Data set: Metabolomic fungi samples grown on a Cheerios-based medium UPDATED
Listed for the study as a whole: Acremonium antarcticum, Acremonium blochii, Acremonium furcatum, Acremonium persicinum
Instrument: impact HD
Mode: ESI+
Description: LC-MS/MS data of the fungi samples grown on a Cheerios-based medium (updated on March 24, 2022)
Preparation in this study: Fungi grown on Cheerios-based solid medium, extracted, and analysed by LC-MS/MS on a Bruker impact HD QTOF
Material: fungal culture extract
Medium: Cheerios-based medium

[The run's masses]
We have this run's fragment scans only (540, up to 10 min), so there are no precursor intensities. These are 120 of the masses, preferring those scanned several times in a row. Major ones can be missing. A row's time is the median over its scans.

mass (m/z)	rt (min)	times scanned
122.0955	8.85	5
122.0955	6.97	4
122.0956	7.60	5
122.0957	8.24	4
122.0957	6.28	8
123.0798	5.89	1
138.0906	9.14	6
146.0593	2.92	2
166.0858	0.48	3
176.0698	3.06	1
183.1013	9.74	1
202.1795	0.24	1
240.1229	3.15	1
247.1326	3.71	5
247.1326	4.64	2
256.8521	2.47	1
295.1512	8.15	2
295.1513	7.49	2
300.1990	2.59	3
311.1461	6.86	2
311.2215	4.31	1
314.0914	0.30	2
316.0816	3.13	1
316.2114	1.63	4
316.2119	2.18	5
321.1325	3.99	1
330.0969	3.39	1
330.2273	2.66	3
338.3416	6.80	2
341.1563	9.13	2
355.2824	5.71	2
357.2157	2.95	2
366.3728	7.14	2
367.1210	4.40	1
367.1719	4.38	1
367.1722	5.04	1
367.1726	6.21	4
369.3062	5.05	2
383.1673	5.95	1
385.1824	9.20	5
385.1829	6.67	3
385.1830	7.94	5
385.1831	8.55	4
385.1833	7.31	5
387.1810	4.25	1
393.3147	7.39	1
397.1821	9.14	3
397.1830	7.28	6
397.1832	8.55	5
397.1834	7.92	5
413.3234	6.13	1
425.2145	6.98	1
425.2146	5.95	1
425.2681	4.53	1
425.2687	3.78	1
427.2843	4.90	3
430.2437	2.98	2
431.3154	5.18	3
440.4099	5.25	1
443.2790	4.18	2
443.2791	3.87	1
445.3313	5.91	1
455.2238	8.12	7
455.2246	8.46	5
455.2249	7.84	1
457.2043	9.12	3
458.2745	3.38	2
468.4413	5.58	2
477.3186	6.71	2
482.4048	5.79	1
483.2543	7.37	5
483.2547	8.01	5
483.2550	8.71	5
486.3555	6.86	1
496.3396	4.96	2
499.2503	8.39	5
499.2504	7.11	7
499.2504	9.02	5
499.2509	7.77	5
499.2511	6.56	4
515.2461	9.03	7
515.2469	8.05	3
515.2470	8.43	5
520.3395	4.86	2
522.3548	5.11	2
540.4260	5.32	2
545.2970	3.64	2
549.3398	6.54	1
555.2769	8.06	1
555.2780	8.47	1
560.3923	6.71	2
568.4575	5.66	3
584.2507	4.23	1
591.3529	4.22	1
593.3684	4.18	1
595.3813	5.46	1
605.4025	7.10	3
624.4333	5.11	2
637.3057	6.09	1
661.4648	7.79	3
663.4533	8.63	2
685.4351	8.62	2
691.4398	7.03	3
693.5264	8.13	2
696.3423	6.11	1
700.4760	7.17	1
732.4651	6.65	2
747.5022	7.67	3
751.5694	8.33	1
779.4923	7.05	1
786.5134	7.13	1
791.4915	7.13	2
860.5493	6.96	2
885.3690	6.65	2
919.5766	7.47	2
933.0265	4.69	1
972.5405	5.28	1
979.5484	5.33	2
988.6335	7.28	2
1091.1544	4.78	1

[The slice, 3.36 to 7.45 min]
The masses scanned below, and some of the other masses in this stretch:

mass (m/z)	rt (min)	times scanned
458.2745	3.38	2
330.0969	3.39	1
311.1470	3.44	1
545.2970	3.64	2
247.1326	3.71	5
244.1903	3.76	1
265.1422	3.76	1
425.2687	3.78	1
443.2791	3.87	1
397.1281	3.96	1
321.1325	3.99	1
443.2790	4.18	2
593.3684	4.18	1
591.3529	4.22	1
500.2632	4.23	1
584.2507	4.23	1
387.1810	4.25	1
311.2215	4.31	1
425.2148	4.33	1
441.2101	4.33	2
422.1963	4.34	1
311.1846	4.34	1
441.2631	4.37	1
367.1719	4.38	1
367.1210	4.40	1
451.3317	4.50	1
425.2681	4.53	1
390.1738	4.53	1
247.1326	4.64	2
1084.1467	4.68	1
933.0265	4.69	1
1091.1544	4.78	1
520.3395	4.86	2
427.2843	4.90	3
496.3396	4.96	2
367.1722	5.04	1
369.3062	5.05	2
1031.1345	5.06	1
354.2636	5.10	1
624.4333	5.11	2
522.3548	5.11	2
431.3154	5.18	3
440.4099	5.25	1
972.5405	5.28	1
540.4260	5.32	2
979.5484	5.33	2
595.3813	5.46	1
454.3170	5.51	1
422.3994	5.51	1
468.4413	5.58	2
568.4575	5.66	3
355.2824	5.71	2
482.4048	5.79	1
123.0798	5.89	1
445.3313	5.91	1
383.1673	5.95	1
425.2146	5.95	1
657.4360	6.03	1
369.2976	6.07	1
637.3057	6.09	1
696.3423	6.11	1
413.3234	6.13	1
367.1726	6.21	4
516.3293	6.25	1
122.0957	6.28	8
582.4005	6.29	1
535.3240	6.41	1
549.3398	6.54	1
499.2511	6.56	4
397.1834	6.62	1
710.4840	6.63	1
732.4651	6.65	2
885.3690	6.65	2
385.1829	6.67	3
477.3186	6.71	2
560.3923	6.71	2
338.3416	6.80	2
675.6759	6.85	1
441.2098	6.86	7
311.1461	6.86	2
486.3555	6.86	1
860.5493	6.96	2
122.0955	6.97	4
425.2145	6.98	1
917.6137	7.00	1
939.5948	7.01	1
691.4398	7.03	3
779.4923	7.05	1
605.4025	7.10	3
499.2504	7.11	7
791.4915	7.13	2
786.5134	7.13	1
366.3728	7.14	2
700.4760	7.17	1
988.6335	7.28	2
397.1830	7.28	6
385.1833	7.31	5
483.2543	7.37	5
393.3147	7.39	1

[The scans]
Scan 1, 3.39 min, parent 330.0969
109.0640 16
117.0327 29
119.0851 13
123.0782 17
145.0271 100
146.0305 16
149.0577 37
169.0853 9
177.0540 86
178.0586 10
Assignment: Ion formula C17H16NO6+; adduct and structure open. Class: Cinnamic acids and derivatives.
Annotated peaks: m/z 109.0640 C7H9O+; m/z 117.0327 C8H5O+; m/z 119.0851 C9H11+; m/z 145.0271 C9H5O2+; m/z 177.0540 C10H9O3+

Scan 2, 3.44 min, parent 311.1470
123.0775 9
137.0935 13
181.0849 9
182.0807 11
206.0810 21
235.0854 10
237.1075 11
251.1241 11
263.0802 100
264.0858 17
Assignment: Best ion formula, uncertain: C16H23O6+. A better scan would help confirm this. Some main peaks are unassigned, so the spectrum may be mixed.

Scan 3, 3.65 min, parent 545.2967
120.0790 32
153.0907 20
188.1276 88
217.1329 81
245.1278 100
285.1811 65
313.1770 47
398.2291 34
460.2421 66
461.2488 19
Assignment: [M+H]+ of C28H40N4O7; a weak lead is Koshidacin B, CC1(C)NC(=O)C(CCCCCC(=O)C(O)CO)NC(=O)C2CCCN2C(=O)C(Cc2ccccc2)NC1=O or something close to it. Class: Carboxylic acids and derivatives.
Annotated peaks: m/z 120.0790 C8H10N+; m/z 153.0907 C9H13O2+; m/z 188.1276 C9H18NO3+; m/z 217.1329 C13H17N2O+; m/z 245.1278 C14H17N2O2+; m/z 285.1811 C14H25N2O4+; m/z 460.2421 C24H34N3O6+; m/z 461.2488 C26H37O7+

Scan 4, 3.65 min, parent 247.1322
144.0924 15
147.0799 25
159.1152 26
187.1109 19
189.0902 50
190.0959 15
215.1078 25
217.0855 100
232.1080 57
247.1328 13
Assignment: Ion formula C15H19O3+; adduct and structure open.
Annotated peaks: m/z 144.0924 C11H12+•; m/z 147.0799 C10H11O+; m/z 159.1152 C12H15+; m/z 187.1109 C13H15O+; m/z 189.0902 C12H13O2+; m/z 217.0855 C13H13O3+; m/z 232.1080 C14H16O3+•; m/z 247.1328 precursor

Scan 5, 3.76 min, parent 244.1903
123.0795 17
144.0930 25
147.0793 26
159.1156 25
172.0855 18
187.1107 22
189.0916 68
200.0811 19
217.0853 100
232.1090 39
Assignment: Formula: undetermined. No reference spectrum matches.

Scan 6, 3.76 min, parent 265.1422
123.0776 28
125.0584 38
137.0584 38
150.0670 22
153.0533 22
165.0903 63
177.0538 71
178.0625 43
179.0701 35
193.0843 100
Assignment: Ion formula C15H21O4+; adduct and structure open.
Annotated peaks: m/z 125.0584 C7H9O2+; m/z 150.0670 C9H10O2+•; m/z 153.0533 C8H9O3+; m/z 165.0903 C10H13O2+; m/z 177.0538 C10H9O3+; m/z 178.0625 C10H10O3+•; m/z 179.0701 C10H11O3+; m/z 193.0843 C11H13O3+

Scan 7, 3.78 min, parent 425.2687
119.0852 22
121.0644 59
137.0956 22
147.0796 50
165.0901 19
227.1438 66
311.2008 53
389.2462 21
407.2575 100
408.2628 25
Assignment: Ion formula C27H37O4+; adduct and structure open.
Annotated peaks: m/z 119.0852 C9H11+; m/z 121.0644 C8H9O+; m/z 137.0956 C9H13O+; m/z 147.0796 C10H11O+; m/z 165.0901 C10H13O2+; m/z 311.2008 C21H27O2+; m/z 389.2462 C27H33O2+; m/z 407.2575 C27H35O3+

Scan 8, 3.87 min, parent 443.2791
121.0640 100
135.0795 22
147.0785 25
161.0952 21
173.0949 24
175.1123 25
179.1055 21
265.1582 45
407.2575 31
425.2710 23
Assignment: Likely formula C27H38O5 ([M+H]+, ion C27H39O5+). Class: Steroids and steroid derivatives.
Annotated peaks: m/z 121.0640 C8H9O+; m/z 135.0795 C9H11O+; m/z 161.0952 C11H13O+; m/z 173.0949 C12H13O+; m/z 179.1055 C11H15O2+; m/z 265.1582 C19H21O+; m/z 407.2575 C27H35O3+

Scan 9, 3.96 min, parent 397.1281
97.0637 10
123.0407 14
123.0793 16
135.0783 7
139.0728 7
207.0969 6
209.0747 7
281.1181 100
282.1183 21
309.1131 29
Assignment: Best ion formula, uncertain: C22H21O7+.
Chance of each structure for C22H20O7 [M+H]+: methyl 4,4'-dimethoxy vulpinate, COC(=O)C(=C1OC(=O)C(c2ccc(OC)cc2)=C1OC)c1ccc(OC)cc1: 0.15; none of these: 0.85
Annotated peaks: m/z 97.0637 C6H9O+; m/z 281.1181 C18H17O3+; m/z 309.1131 C19H17O4+

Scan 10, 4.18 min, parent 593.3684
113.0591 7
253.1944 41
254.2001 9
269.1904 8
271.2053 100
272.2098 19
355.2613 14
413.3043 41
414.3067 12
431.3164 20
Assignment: [M+H]+ of C33H52O9; a weak lead is CC1C2C(CC3C4CC=C5CC(O)CCC5(C)C4CCC32C)OC12CCC(C)(COC1OC(CO)C(O)C(O)C1O)O2 or something close to it. Class: Steroids and steroid derivatives.
Annotated peaks: m/z 113.0591 C6H9O2+; m/z 253.1944 C19H25+; m/z 269.1904 C19H25O+; m/z 271.2053 C19H27O+; m/z 355.2613 C24H35O2+; m/z 413.3043 C27H41O3+; m/z 431.3164 C27H43O4+

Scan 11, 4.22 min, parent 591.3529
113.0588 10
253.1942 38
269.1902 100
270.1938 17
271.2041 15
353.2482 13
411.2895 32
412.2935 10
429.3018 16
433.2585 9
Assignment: Ion formula C33H51O9+; adduct and structure open. Class: Steroids and steroid derivatives.
Annotated peaks: m/z 113.0588 C6H9O2+; m/z 253.1942 C19H25+; m/z 269.1902 C19H25O+; m/z 271.2041 C19H27O+; m/z 353.2482 C24H33O2+; m/z 411.2895 C27H39O3+; m/z 433.2585 C25H37O6+

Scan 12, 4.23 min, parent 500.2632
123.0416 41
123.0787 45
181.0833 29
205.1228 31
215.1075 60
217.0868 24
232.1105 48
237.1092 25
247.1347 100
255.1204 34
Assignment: Formula: undetermined. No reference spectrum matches.

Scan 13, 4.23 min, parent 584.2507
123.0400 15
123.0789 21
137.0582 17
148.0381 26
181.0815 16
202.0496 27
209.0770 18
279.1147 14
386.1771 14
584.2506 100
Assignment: Tentatively Pyripyropene A, CC(=O)OCC1(C)C(OC(C)=O)CCC2(C)C1CC(OC(C)=O)C1(C)Oc3cc(-c4cccnc4)oc(=O)c3C(O)C21 (C31H37NO10, [M+H]+).
Chance of each structure for C31H37NO10 [M+H]+: Pyripyropene A, CC(=O)OCC1(C)C(OC(C)=O)CCC2(C)C1CC(OC(C)=O)C1(C)Oc3cc(-c4cccnc4)oc(=O)c3C(O)C21: 0.58; none of these: 0.42
Annotated peaks: m/z 148.0381 C8H6NO2+; m/z 202.0496 C11H8NO3+; m/z 279.1147 C22H15+; m/z 386.1771 C18H28NO8+; m/z 584.2506 precursor

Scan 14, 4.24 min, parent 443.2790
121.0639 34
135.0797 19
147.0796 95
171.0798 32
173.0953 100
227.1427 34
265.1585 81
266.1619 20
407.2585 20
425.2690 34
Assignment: Ion formula C27H39O5+; adduct and structure open. Class: Steroids and steroid derivatives.
Annotated peaks: m/z 121.0639 C8H9O+; m/z 135.0797 C9H11O+; m/z 147.0796 C10H11O+; m/z 171.0798 C12H11O+; m/z 173.0953 C12H13O+; m/z 227.1427 C16H19O+; m/z 265.1585 C19H21O+; m/z 407.2585 C27H35O3+; m/z 425.2690 C27H37O4+

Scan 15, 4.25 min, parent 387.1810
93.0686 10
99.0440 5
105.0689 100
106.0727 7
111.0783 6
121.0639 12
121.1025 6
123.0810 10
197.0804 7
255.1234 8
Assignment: [M+H]+ of C22H26O6; a weak lead is Cc1ccc(C2OC3COC(c4ccc(C)cc4)OC3C(C(O)CO)O2)cc1 or something close to it.
Chance of each structure for C22H26O6 [M+H]+: Cc1ccc(C2OC3COC(c4ccc(C)cc4)OC3C(C(O)CO)O2)cc1: 0.40; Cc1cccc(C2OC3COC(c4cccc(C)c4)OC3C(C(O)CO)O2)c1: 0.09; Cc1ccc(C2OC3COC(c4ccccc4C)OC3C(C(O)CO)O2)cc1: 0.08; none of these: 0.43
Annotated peaks: m/z 93.0686 C7H9+; m/z 99.0440 C5H7O2+; m/z 105.0689 C8H9+; m/z 121.0639 C8H9O+; m/z 197.0804 C10H13O4+; m/z 255.1234 C13H19O5+

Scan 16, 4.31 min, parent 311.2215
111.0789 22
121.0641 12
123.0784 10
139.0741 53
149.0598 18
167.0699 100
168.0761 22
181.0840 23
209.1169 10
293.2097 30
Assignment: Ion formula C18H31O4+; adduct and structure open.
Annotated peaks: m/z 111.0789 C7H11O+; m/z 121.0641 C8H9O+; m/z 139.0741 C8H11O2+; m/z 149.0598 C9H9O2+; m/z 167.0699 C9H11O3+; m/z 209.1169 C12H17O3+; m/z 293.2097 C18H29O3+

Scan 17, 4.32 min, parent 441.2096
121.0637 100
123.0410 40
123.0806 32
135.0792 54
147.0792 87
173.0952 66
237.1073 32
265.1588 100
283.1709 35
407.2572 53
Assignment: Formula: undetermined. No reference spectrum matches.

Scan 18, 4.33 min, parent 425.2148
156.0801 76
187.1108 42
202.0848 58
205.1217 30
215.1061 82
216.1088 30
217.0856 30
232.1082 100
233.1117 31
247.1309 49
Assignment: Best ion formula, uncertain: C20H34NaO8+. This spectrum alone may not be enough to confirm it.
Annotated peaks: m/z 187.1108 C13H15O+; m/z 205.1217 C13H17O2+; m/z 215.1061 C14H15O2+; m/z 217.0856 C13H13O3+; m/z 232.1082 C14H16O3+•; m/z 247.1309 C13H20NaO3+

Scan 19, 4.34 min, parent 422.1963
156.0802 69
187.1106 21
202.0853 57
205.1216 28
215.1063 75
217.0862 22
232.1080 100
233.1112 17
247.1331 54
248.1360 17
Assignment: By mass alone: 156.0802 C11H10N+. Formula: undetermined. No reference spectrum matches.

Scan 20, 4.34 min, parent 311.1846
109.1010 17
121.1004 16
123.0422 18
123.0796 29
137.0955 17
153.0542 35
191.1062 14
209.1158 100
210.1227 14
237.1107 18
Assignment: Best ion formula, uncertain: C17H27O5+.
Chance of each structure for C17H26O5 [M+H]+: COCCCOc1cc(CC(C(=O)O)C(C)C)ccc1OC: 0.34; none of these: 0.66
Annotated peaks: m/z 109.1010 C8H13+; m/z 121.1004 C9H13+; m/z 137.0955 C9H13O+; m/z 153.0542 C8H9O3+; m/z 191.1062 C12H15O2+; m/z 209.1158 C12H17O3+; m/z 210.1227 C12H18O3+•

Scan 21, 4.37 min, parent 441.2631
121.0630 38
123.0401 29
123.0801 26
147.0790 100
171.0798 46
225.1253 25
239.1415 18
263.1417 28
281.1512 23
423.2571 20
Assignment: Ion formula C27H37O5+; adduct and structure open. Class: Steroids and steroid derivatives.
Annotated peaks: m/z 147.0790 C10H11O+; m/z 171.0798 C12H11O+; m/z 225.1253 C16H17O+; m/z 239.1415 C17H19O+; m/z 263.1417 C19H19O+; m/z 281.1512 C19H21O2+

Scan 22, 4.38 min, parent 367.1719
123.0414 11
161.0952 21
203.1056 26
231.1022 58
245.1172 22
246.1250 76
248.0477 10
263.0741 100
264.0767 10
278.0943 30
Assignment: Best ion formula, uncertain: C17H28NaO7+. A better scan would help confirm this.
Annotated peaks: m/z 161.0952 C11H13O+; m/z 231.1022 C14H15O3+; m/z 245.1172 C15H17O3+; m/z 246.1250 C15H18O3+•

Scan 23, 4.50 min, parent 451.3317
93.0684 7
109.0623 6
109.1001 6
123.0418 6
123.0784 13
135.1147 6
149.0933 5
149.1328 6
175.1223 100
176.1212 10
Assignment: Best ion formula, uncertain: C29H43N2O2+.
Chance of each structure for C29H42N2O2 [M+H]+: CC1(C2CCC3(C)C2CCC2C4(C)Cc5nccnc5C(C)(C)C4CCC23C)CCC(=O)O1: 0.40; none of these: 0.60
Annotated peaks: m/z 93.0684 C7H9+; m/z 109.1001 C8H13+; m/z 149.1328 C11H17+; m/z 175.1223 C11H15N2+

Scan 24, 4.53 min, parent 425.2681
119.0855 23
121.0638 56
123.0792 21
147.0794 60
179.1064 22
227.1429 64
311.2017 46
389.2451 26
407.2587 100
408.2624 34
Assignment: Ion formula C27H37O4+; adduct and structure open.
Annotated peaks: m/z 119.0855 C9H11+; m/z 121.0638 C8H9O+; m/z 147.0794 C10H11O+; m/z 179.1064 C11H15O2+; m/z 227.1429 C16H19O+; m/z 389.2451 C27H33O2+; m/z 407.2587 C27H35O3+

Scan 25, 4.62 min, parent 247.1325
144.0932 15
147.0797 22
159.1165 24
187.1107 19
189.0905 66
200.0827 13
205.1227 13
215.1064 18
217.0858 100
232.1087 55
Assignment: Ion formula C15H19O3+; adduct and structure open.
Annotated peaks: m/z 144.0932 C11H12+•; m/z 147.0797 C10H11O+; m/z 159.1165 C12H15+; m/z 187.1107 C13H15O+; m/z 189.0905 C12H13O2+; m/z 200.0827 C13H12O2+•; m/z 205.1227 C13H17O2+; m/z 215.1064 C14H15O2+; m/z 217.0858 C13H13O3+; m/z 232.1087 C14H16O3+•

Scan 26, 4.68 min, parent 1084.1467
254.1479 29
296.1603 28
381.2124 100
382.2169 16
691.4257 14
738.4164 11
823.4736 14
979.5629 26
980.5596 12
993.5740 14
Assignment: Best ion formula, uncertain: C46H38NO30+.

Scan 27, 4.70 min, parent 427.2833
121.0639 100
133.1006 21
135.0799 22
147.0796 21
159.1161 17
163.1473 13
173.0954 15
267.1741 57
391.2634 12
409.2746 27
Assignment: Likely formula C27H38O4 ([M+H]+, ion C27H39O4+). Class: Steroids and steroid derivatives.
Annotated peaks: m/z 121.0639 C8H9O+; m/z 133.1006 C10H13+; m/z 135.0799 C9H11O+; m/z 147.0796 C10H11O+; m/z 159.1161 C12H15+; m/z 163.1473 C12H19+; m/z 173.0954 C12H13O+; m/z 267.1741 C19H23O+; m/z 391.2634 C27H35O2+; m/z 409.2746 C27H37O3+

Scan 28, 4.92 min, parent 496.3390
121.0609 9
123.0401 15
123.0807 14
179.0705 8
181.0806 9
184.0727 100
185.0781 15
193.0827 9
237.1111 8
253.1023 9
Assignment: Ion formula C24H51NO7P+; adduct and structure open.
Annotated peaks: m/z 179.0705 C10H11O3+; m/z 184.0727 C5H15NO4P+

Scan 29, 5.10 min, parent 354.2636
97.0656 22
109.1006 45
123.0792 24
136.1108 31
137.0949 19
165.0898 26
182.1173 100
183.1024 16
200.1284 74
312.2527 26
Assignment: Ion formula C20H36NO4+; adduct and structure open.
Annotated peaks: m/z 109.1006 C8H13+; m/z 136.1108 C9H14N+; m/z 137.0949 C9H13O+; m/z 165.0898 C10H13O2+; m/z 182.1173 C10H16NO2+; m/z 183.1024 C13H13N+•; m/z 200.1284 C10H18NO3+; m/z 312.2527 C18H34NO3+

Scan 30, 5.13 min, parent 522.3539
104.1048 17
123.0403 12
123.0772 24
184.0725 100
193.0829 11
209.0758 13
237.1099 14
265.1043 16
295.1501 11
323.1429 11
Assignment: Best ion formula, uncertain: C26H53NO7P+.

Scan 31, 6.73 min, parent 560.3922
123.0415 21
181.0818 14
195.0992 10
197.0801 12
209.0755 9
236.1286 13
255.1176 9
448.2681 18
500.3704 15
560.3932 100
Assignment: Best ion formula, uncertain: C31H55NNaO6+. A better scan would help confirm this.
Annotated peaks: m/z 197.0801 C10H13O4+; m/z 236.1286 C13H18NO3+; m/z 448.2681 C23H39NNaO6+; m/z 560.3932 precursor

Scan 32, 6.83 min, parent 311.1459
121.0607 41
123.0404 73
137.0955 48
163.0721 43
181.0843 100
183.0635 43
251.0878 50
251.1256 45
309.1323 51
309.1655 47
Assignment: Best ion formula, uncertain: C14H24NaO6+. A better scan would help confirm this.
Annotated peaks: m/z 121.0607 C6H10NaO+; m/z 137.0955 C9H13O+; m/z 163.0721 C8H12NaO2+; m/z 183.0635 C9H11O4+; m/z 251.0878 C11H16NaO5+

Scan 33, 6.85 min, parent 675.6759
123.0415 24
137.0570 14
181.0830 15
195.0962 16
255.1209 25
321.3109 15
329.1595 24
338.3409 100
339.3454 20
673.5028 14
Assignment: Best ion formula, uncertain: C44H87N2O2+. Some main peaks are unassigned, so the spectrum may be mixed.

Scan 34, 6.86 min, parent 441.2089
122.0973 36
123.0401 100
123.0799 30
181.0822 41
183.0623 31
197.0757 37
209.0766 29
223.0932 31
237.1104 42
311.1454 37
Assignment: Likely formula C20H34O9 ([M+Na]+, ion C20H34NaO9+). A better scan would help confirm this.
Annotated peaks: m/z 183.0623 C7H12NaO4+; m/z 223.0932 C10H16NaO4+

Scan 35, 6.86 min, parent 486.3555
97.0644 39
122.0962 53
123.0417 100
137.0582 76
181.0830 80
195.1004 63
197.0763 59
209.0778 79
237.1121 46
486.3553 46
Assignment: By mass alone: 122.0962 C8H12N+. Formula: undetermined. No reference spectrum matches.

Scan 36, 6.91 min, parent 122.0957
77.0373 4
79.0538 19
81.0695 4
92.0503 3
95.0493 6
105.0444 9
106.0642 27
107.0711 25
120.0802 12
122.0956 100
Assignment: Best ion formula, uncertain: C8H12N+. A better scan would help confirm this.

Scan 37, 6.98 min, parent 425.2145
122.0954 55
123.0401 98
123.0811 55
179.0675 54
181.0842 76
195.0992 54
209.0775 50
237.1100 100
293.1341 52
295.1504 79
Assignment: Likely formula C20H34O8 ([M+Na]+, ion C20H34NaO8+). A better scan would help confirm this.
Annotated peaks: m/z 179.0675 C8H12NaO3+; m/z 293.1341 C14H22NaO5+; m/z 295.1504 C14H24NaO5+

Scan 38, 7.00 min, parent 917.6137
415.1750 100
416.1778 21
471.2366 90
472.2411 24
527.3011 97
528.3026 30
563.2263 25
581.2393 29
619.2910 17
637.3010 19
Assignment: Tentatively CC(C)(C)c1cc(CCC(=O)OCC(CO)(COC(=O)CCc2cc(C(C)(C)C)c(O)c(C(C)(C)C)c2)COC(=O)CCc2cc(C(C)(C)C)c(O)c(C(C)(C)C)c2)cc(C(C)(C)C)c1O (C56H84O10, [M+H]+). A better scan would help confirm this.
Chance of each structure for C56H84O10 [M+H]+: CC(C)(C)c1cc(CCC(=O)OCC(CO)(COC(=O)CCc2cc(C(C)(C)C)c(O)c(C(C)(C)C)c2)COC(=O)CCc2cc(C(C)(C)C)c(O)c(C(C)(C)C)c2)cc(C(C)(C)C)c1O: 0.68; none of these: 0.32
Annotated peaks: m/z 415.1750 C23H27O7+; m/z 471.2366 C27H35O7+; m/z 527.3011 C31H43O7+; m/z 563.2263 C32H35O9+; m/z 581.2393 C32H37O10+; m/z 619.2910 C36H43O9+; m/z 637.3010 C36H45O10+

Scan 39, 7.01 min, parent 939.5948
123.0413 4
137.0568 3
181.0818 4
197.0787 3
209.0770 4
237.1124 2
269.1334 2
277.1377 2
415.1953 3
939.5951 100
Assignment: Appears at about the same time as scan 38, and the two masses fit one molecule, C56H84O10, as [M+H]+ there and [M+Na]+ here. Tentatively CC(C)(C)c1cc(CCC(=O)OCC(CO)(COC(=O)CCc2cc(C(C)(C)C)c(O)c(C(C)(C)C)c2)COC(=O)CCc2cc(C(C)(C)C)c(O)c(C(C)(C)C)c2)cc(C(C)(C)C)c1O (C56H84O10, [M+Na]+). Another ion of the same compound would help confirm this.
Annotated peaks: m/z 269.1334 C12H22NaO5+; m/z 277.1377 C14H22NaO4+; m/z 415.1953 C20H31O9+; m/z 939.5951 precursor

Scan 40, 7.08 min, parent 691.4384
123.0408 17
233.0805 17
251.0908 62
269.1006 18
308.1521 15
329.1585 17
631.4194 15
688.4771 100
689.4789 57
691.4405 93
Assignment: Likely formula C37H64O10 ([M+Na]+, ion C37H64NaO10+).
Annotated peaks: m/z 233.0805 C13H13O4+; m/z 251.0908 C13H15O5+; m/z 269.1006 C13H17O6+; m/z 329.1585 C16H25O7+; m/z 691.4405 precursor

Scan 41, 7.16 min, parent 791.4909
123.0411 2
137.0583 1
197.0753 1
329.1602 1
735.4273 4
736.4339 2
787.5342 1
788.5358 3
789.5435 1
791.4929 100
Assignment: Best ion formula, uncertain: C42H72NaO12+. A better scan would help confirm this.
Annotated peaks: m/z 329.1602 C16H25O7+; m/z 735.4273 C38H64NaO12+; m/z 736.4339 C38H65NaO12+•; m/z 791.4929 precursor

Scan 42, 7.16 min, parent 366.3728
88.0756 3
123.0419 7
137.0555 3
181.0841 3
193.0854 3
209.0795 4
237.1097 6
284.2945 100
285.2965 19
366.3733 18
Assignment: Likely formula C24H47NO ([M+H]+, ion C24H48NO+). A better scan would help confirm this.
Annotated peaks: m/z 284.2945 C18H38NO+; m/z 366.3733 precursor

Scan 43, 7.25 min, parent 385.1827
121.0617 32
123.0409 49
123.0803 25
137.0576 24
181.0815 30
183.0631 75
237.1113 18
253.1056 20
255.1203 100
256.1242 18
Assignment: Best ion formula, uncertain: C17H30NaO8+.
Annotated peaks: m/z 121.0617 C6H10NaO+

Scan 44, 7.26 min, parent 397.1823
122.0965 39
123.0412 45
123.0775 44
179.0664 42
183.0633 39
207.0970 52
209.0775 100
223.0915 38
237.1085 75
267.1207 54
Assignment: Likely formula C18H30O8 ([M+Na]+, ion C18H30NaO8+). A better scan would help confirm this.
Annotated peaks: m/z 179.0664 C8H12NaO3+; m/z 207.0970 C10H16NaO3+; m/z 223.0915 C10H16NaO4+

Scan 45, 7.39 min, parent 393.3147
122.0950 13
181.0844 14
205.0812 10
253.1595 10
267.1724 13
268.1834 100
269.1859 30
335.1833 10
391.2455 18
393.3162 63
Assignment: Ion formula C28H41O+; adduct and structure open. A better scan would help confirm this.

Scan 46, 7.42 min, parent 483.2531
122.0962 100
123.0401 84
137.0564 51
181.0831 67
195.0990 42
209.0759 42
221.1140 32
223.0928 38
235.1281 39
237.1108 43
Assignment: Best ion formula, uncertain: C23H40NaO9+. A better scan would help confirm this.
Annotated peaks: m/z 221.1140 C11H18NaO3+; m/z 223.0928 C10H16NaO4+; m/z 235.1281 C12H20NaO3+

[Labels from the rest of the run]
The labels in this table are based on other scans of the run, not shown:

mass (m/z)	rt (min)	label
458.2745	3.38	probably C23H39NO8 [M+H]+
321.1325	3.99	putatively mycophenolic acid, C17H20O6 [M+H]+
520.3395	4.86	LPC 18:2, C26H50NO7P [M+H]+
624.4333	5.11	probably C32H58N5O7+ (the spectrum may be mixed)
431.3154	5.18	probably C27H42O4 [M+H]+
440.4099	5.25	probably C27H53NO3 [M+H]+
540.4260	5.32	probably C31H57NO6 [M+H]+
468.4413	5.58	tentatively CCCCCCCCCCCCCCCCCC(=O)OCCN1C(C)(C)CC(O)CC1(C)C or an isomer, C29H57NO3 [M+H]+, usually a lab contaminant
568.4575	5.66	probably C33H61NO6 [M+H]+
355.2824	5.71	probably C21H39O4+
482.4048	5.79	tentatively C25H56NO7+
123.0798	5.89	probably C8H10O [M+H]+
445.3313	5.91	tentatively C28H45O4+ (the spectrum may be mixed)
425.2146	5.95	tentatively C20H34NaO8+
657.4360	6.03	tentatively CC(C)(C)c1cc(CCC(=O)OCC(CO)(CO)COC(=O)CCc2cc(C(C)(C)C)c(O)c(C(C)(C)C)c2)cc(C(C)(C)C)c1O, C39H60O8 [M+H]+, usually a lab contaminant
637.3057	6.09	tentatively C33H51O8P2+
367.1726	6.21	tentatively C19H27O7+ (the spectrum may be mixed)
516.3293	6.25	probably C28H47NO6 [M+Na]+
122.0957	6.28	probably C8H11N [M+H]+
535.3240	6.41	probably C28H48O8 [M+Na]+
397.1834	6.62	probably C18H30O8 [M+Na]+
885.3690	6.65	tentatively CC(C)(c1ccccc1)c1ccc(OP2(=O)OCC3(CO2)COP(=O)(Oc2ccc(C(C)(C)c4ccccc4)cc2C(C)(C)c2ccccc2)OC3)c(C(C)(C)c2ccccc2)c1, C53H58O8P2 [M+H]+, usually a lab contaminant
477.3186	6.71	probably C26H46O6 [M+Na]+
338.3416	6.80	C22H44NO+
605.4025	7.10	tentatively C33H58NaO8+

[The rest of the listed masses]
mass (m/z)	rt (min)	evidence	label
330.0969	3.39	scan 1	C17H16NO6+
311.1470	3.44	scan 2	tentatively C16H23O6+ (the spectrum may be mixed)
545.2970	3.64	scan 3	tentatively Koshidacin B or an isomer, C28H40N4O7 [M+H]+
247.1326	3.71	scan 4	C15H19O3+
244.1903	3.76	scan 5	unknown
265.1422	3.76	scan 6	C15H21O4+
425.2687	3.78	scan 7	C27H37O4+
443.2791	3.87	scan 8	probably C27H38O5 [M+H]+
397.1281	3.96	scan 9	tentatively C22H21O7+
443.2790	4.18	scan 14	C27H39O5+
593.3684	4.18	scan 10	tentatively CC1C2C(CC3C4CC=C5CC(O)CCC5(C)C4CCC32C)OC12CCC(C)(COC1OC(CO)C(O)C(O)C1O)O2 or an isomer, C33H52O9 [M+H]+
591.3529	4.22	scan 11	C33H51O9+
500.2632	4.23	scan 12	unknown
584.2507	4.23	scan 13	tentatively Pyripyropene A, C31H37NO10 [M+H]+
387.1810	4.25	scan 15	tentatively Cc1ccc(C2OC3COC(c4ccc(C)cc4)OC3C(C(O)CO)O2)cc1 or an isomer, C22H26O6 [M+H]+
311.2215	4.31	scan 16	C18H31O4+
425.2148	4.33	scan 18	tentatively C20H34NaO8+
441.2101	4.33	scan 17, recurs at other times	unknown (perhaps background, or a peak's tail)
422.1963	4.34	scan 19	unknown
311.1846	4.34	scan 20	tentatively C17H27O5+
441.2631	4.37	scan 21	C27H37O5+
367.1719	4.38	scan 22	tentatively C17H28NaO7+
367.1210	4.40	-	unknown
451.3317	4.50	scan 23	tentatively C29H43N2O2+
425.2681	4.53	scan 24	C27H37O4+
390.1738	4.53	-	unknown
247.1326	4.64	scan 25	C15H19O3+
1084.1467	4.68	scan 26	tentatively C46H38NO30+
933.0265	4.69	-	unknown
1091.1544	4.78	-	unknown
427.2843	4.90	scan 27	probably C27H38O4 [M+H]+
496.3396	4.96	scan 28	C24H51NO7P+
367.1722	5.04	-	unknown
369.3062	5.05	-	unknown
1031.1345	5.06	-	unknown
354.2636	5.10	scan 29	C20H36NO4+
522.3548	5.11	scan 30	tentatively C26H53NO7P+
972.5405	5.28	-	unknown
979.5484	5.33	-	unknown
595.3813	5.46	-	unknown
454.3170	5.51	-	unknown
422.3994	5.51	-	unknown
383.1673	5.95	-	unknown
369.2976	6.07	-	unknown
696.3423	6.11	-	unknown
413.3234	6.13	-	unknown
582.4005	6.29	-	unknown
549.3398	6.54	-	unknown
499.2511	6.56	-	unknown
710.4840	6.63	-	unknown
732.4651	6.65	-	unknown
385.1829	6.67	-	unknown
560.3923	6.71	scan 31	tentatively C31H55NNaO6+
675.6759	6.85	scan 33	tentatively C44H87N2O2+ (the spectrum may be mixed)
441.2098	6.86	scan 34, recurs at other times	probably C20H34O9 [M+Na]+ (perhaps background, or a peak's tail)
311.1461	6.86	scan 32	tentatively C14H24NaO6+
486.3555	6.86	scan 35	unknown
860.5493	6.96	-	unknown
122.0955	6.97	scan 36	tentatively C8H12N+
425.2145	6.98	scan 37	probably C20H34O8 [M+Na]+
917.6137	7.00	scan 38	tentatively CC(C)(C)c1cc(CCC(=O)OCC(CO)(COC(=O)CCc2cc(C(C)(C)C)c(O)c(C(C)(C)C)c2)COC(=O)CCc2cc(C(C)(C)C)c(O)c(C(C)(C)C)c2)cc(C(C)(C)C)c1O, C56H84O10 [M+H]+, usually a lab contaminant
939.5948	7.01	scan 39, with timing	probably [M+Na]+ of the molecule that gives 917.6137 (C56H84O10), usually a lab contaminant
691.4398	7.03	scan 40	probably C37H64O10 [M+Na]+
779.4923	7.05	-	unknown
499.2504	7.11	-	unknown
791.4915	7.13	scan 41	tentatively C42H72NaO12+
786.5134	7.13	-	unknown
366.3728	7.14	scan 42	probably C24H47NO [M+H]+
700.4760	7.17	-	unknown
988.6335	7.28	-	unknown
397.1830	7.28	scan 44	probably C18H30O8 [M+Na]+
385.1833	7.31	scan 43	tentatively C17H30NaO8+
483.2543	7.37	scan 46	tentatively C23H40NaO9+
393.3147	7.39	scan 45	probably C28H41O+

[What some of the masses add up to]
- At 7.00 min, 2 masses probably come from one molecule, tentatively CC(C)(C)c1cc(CCC(=O)OCC(CO)(COC(=O)CCc2cc(C(C)(C)C)c(O)c(C(C)(C)C)c2)COC(=O)CCc2cc(C(C)(C)C)c(O)c(C(C)(C)C)c2)cc(C(C)(C)C)c1O (C56H84O10), usually a lab contaminant: 917.6137 [M+H]+ and 939.5948 [M+Na]+.